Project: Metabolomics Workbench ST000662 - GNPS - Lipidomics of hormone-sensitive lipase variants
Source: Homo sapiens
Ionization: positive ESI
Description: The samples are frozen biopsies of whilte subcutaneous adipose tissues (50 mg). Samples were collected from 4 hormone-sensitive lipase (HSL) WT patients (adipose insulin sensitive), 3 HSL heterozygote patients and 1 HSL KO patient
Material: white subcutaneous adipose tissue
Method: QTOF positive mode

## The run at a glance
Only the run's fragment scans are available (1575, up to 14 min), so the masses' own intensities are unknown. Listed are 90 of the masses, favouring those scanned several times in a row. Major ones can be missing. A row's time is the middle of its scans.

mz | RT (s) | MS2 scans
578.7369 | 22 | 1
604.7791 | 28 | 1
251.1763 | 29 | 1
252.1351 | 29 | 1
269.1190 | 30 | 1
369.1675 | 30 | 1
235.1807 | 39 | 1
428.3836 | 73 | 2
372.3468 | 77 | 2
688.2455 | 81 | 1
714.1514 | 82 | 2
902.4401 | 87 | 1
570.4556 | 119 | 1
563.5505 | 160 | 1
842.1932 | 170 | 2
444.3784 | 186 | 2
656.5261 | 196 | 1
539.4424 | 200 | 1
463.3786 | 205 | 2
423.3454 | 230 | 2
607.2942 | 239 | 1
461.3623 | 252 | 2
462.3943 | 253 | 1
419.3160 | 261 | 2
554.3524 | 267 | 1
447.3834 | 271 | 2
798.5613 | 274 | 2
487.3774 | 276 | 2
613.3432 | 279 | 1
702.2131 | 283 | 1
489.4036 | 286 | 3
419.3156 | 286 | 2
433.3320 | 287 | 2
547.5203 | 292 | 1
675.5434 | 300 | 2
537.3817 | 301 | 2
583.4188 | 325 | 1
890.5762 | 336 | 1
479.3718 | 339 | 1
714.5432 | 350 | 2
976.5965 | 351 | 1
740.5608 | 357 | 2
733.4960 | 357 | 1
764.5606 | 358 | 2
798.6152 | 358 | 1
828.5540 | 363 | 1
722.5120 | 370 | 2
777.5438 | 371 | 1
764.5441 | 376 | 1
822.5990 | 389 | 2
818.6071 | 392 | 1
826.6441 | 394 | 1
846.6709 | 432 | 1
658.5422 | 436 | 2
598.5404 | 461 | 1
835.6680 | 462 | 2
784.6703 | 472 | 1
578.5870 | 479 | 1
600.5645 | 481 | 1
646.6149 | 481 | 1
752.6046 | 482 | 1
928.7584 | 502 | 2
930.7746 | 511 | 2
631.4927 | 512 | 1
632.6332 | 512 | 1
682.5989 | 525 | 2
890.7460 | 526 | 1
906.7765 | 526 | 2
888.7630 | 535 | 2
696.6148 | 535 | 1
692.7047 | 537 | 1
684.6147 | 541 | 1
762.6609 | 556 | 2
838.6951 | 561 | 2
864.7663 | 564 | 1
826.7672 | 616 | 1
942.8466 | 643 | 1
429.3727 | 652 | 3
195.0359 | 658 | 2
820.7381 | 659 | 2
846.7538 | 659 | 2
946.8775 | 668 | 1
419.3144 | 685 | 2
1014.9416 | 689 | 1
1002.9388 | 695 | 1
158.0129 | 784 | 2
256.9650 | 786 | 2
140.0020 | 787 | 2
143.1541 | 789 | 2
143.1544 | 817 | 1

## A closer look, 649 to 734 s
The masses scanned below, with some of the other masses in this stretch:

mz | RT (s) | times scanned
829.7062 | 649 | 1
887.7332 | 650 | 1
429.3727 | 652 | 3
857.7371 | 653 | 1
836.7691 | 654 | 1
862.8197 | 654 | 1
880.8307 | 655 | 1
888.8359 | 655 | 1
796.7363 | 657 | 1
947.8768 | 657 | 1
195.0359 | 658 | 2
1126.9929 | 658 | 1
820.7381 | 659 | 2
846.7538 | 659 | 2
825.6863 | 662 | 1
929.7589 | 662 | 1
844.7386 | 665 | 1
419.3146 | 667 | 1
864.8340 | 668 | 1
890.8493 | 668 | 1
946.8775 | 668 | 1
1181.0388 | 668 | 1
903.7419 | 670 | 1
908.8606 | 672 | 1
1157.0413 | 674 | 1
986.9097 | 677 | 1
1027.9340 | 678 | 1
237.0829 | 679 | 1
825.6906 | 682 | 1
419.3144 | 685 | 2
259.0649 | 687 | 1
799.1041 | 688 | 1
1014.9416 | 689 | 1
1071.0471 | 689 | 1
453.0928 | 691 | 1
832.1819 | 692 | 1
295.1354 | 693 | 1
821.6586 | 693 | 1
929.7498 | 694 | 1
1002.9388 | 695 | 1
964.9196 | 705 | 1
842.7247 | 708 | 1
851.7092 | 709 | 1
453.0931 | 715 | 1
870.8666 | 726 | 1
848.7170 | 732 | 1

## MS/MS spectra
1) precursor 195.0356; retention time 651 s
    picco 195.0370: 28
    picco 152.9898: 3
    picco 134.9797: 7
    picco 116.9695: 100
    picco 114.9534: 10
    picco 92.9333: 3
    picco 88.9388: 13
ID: Likely inorganic or metal-containing ion.

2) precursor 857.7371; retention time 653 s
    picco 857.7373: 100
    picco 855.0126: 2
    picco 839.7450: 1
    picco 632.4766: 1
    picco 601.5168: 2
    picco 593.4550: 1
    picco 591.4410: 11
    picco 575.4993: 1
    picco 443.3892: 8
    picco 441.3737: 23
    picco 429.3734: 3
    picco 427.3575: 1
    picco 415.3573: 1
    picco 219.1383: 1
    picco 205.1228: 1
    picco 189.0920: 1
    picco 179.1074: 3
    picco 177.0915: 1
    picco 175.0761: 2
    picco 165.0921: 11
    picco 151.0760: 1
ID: Best ion formula, uncertain: C58H97O4+. This scan alone may not settle the call.
Annotated peaks:
- m/z 165.0921 C10H13O2+
- m/z 175.0761 C11H11O2+
- m/z 177.0915 C11H13O2+
- m/z 179.1074 C11H15O2+
- m/z 415.3573 C28H47O2+
- m/z 429.3734 C29H49O2+
- m/z 441.3737 C30H49O2+
- m/z 443.3892 C30H51O2+
- m/z 591.4410 C39H59O4+
- m/z 593.4550 C39H61O4+
- m/z 601.5168 C39H69O4+
- m/z 857.7373 precursor

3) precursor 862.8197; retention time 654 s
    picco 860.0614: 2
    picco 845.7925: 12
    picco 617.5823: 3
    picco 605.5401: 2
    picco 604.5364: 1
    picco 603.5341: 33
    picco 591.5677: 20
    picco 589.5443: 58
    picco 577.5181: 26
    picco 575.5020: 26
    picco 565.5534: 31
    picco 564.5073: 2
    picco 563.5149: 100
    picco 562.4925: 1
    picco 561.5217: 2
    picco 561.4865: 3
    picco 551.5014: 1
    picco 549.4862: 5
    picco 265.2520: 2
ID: The ion is C55H108NO5+.

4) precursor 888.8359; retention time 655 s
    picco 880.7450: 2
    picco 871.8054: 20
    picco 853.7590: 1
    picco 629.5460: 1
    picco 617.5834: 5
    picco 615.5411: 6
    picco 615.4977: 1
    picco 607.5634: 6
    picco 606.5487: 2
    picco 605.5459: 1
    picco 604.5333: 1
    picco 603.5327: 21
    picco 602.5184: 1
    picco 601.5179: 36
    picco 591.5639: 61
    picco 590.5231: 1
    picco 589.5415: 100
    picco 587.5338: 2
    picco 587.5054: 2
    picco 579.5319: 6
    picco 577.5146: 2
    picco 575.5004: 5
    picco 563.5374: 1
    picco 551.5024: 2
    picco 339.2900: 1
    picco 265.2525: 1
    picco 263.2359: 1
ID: The ion is C57H110NO5+. This scan alone may not settle the call.
Annotated peaks:
- m/z 575.5004 C37H67O4+
- m/z 579.5319 C37H71O4+
- m/z 589.5415 C38H71NO3+•
- m/z 603.5327 C39H71O4+
- m/z 607.5634 C39H75O4+
- m/z 617.5834 C41H77O3+

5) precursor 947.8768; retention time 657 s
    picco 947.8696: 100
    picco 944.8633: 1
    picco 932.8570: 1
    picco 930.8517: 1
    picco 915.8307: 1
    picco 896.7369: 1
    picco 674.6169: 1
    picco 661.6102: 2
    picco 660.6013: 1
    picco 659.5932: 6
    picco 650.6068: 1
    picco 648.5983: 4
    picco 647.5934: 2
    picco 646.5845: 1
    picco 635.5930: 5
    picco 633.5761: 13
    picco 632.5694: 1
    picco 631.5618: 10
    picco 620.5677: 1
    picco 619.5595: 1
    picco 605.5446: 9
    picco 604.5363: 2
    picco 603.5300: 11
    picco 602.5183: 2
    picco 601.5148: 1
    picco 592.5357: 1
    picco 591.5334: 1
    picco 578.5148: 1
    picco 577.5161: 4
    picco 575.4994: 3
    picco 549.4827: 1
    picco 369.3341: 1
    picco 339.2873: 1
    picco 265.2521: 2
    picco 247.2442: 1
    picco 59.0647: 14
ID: Best ion formula, uncertain: C60H116NO6+. What was isolated is the M+1 isotope of that ion.

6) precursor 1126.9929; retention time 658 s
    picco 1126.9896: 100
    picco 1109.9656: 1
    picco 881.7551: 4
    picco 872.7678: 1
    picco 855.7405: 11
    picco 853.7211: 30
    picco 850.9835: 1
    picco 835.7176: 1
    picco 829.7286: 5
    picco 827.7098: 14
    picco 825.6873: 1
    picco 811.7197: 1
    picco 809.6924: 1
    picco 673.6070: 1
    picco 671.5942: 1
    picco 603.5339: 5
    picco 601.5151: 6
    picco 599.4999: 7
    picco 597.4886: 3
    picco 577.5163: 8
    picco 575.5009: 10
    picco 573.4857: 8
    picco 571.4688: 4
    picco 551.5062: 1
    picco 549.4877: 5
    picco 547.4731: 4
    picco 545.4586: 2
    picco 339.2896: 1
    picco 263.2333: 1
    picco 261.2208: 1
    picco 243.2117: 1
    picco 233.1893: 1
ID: Best ion formula, uncertain: C71H132NO8+. Class: Glycerolipids.
Annotated peaks:
- m/z 261.2208 C18H29O+
- m/z 827.7098 C53H95O6+
- m/z 829.7286 C53H97O6+
- m/z 853.7211 C54H95NO6+•
- m/z 855.7405 C55H99O6+
- m/z 881.7551 C57H101O6+
- m/z 1126.9896 precursor

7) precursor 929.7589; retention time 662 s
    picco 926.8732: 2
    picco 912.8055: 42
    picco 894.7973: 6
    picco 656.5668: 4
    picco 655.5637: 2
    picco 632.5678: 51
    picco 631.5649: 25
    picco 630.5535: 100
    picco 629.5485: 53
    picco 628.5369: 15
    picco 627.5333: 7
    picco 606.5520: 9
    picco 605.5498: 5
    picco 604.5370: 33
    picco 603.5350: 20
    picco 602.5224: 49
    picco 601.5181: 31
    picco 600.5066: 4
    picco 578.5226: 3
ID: Best ion formula, uncertain: C59H102NaO6+.

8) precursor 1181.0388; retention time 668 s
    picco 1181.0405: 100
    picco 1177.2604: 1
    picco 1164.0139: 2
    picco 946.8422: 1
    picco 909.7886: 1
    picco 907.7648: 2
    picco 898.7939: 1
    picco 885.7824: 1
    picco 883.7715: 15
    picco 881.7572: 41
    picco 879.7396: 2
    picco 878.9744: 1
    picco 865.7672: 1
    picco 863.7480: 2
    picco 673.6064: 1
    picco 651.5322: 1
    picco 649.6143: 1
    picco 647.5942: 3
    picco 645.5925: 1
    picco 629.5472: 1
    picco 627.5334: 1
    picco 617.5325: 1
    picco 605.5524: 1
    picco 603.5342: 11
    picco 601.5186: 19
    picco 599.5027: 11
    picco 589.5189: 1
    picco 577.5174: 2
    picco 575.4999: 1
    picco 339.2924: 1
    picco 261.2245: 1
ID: Best ion formula, uncertain: C75H138NO8+. Class: Glycerolipids.
Annotated peaks:
- m/z 863.7480 C57H99O5+
- m/z 879.7396 C57H99O6+
- m/z 881.7572 C57H101O6+
- m/z 883.7715 C57H103O6+
- m/z 1164.0139 C75H135O8+ (NH3 lost)
- m/z 1181.0405 precursor

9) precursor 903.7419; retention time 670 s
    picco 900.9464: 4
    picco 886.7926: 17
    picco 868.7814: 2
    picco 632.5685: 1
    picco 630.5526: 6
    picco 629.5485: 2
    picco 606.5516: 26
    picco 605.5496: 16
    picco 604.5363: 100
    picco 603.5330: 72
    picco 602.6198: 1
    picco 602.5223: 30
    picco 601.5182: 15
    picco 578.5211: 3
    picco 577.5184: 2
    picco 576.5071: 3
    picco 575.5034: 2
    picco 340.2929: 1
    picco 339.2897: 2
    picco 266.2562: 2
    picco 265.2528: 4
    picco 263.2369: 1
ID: The ion is C57H100NaO6+. Another ion of the same compound would help confirm this.

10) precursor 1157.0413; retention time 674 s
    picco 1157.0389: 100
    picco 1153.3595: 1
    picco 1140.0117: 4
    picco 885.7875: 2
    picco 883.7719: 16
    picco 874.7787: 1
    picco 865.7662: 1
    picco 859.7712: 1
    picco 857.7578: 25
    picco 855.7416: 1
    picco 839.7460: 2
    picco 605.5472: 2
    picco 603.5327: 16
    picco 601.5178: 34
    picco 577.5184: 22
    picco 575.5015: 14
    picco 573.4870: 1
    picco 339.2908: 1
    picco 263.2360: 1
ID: Likely formula C73H134O8 ([M+NH4]+, ion C73H138NO8+).

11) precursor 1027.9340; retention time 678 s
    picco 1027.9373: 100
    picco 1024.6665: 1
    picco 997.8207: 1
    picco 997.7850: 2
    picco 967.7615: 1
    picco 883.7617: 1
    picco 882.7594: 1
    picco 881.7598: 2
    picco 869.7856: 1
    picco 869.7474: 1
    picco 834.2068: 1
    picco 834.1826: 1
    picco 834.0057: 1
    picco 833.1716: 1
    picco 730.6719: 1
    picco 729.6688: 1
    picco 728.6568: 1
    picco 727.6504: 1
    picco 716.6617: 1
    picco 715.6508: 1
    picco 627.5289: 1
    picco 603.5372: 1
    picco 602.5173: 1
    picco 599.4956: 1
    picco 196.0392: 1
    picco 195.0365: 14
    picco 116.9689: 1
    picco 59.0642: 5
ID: Best ion formula, uncertain: C65H123N2O6+. Another ion of the same compound would help confirm this.

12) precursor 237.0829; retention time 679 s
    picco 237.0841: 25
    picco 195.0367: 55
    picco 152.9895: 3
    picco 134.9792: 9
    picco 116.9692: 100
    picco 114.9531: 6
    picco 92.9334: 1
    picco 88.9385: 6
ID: Likely inorganic or metal-containing ion.

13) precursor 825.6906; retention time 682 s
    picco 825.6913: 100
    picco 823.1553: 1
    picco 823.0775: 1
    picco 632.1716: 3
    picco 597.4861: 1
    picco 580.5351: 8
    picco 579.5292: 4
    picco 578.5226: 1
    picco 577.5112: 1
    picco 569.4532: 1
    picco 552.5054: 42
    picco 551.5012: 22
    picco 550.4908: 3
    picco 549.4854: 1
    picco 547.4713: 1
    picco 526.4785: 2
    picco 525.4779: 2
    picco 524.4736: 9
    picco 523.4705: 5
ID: Best ion formula, uncertain: C51H94NaO6+. Another ion of the same compound would help confirm this.

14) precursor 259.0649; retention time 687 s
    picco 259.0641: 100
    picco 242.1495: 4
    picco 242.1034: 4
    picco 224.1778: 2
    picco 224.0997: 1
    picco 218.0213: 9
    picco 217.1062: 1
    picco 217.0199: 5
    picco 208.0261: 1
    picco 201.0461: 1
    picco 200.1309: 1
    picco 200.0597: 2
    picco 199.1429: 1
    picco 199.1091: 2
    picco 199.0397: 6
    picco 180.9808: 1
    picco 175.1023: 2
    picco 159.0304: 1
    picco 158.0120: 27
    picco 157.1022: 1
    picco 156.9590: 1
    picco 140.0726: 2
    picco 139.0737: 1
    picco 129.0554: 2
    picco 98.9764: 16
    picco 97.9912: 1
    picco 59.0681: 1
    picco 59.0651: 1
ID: Reads as iron adduct ion (FeC13H17NO+).

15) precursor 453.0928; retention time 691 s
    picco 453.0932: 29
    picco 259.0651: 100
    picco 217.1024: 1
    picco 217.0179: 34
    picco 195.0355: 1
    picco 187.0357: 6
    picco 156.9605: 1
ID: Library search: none. Ranked ion formulas (unconfirmed): C17H22N2NaO9S+, score 0.08.

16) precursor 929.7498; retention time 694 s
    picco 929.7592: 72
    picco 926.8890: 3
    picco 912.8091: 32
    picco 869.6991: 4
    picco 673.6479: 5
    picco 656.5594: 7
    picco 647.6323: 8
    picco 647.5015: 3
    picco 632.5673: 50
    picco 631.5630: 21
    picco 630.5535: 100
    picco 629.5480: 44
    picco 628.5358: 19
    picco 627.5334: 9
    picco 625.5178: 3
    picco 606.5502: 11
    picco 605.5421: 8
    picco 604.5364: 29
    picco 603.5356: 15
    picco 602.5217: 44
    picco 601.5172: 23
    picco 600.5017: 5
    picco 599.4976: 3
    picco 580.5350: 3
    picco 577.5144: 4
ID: Best ion formula, uncertain: C59H102NaO6+.

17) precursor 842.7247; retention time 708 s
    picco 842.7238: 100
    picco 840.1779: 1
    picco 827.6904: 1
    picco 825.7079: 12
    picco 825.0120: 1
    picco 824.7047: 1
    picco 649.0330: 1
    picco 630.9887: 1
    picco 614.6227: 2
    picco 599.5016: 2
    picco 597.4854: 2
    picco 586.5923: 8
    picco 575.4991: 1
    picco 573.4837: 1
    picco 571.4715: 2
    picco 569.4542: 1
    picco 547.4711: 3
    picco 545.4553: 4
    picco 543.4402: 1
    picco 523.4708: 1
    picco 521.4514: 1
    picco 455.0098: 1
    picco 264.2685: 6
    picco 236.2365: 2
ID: The ion is C53H96NO6+.
Annotated peaks:
- m/z 236.2365 C16H30N+
- m/z 264.2685 C18H34N+
- m/z 523.4708 C33H63O4+
- m/z 543.4402 C35H59O4+
- m/z 545.4553 C35H61O4+
- m/z 547.4711 C35H63O4+
- m/z 569.4542 C37H61O4+
- m/z 571.4715 C37H63O4+
- m/z 586.5923 C40H76NO+
- m/z 597.4854 C39H65O4+
- m/z 599.5016 C39H67O4+
- m/z 614.6227 C42H80NO+
- m/z 842.7238 precursor

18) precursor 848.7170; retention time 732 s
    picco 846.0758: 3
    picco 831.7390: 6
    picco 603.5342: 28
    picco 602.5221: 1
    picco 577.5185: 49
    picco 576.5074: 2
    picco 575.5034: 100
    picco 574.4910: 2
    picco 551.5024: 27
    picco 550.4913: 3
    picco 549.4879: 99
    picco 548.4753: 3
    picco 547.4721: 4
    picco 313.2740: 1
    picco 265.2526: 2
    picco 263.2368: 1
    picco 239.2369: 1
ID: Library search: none. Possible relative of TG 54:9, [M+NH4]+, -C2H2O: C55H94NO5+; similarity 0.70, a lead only. No formula scored well.

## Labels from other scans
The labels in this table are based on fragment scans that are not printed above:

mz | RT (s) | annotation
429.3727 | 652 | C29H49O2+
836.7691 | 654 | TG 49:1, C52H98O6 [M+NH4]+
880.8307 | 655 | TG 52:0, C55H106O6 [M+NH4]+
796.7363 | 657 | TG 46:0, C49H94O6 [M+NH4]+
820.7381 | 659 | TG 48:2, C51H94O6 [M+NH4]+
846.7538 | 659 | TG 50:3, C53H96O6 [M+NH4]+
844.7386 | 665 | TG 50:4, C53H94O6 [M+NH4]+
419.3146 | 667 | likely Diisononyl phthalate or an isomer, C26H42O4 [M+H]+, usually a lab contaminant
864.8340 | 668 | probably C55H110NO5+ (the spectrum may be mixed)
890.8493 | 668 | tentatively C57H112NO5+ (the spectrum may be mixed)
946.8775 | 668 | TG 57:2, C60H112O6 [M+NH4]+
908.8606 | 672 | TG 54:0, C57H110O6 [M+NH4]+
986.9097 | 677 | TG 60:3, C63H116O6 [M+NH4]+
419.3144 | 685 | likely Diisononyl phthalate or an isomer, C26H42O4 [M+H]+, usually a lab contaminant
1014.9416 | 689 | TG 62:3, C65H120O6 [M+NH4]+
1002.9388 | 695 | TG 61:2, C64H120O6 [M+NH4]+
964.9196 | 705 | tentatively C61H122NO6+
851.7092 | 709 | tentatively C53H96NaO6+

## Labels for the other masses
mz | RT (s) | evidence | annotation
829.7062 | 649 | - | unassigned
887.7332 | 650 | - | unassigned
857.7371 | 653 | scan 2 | tentatively C58H97O4+
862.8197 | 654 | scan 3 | probably C55H108NO5+
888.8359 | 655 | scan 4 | probably C57H110NO5+
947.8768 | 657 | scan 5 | perhaps an isotope peak of C60H116NO6+
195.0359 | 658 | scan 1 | probably an inorganic or metal-containing ion
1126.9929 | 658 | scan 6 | tentatively C71H132NO8+
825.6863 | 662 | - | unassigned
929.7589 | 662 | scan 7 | tentatively C59H102NaO6+
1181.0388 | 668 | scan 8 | tentatively C75H138NO8+
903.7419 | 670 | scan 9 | probably C57H100NaO6+
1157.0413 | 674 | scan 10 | probably C73H134O8 [M+NH4]+
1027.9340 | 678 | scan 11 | tentatively C65H123N2O6+
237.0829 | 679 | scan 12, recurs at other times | probably an inorganic or metal-containing ion (perhaps background, or a peak's tail)
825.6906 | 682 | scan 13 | tentatively C51H94NaO6+
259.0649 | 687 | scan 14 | probably an iron adduct ion
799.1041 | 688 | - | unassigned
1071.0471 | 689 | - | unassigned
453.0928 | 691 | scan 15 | unassigned
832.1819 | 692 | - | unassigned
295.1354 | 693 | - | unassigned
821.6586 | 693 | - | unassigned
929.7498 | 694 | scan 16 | tentatively C59H102NaO6+
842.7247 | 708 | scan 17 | C53H96NO6+
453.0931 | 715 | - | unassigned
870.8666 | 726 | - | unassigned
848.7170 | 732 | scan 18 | unassigned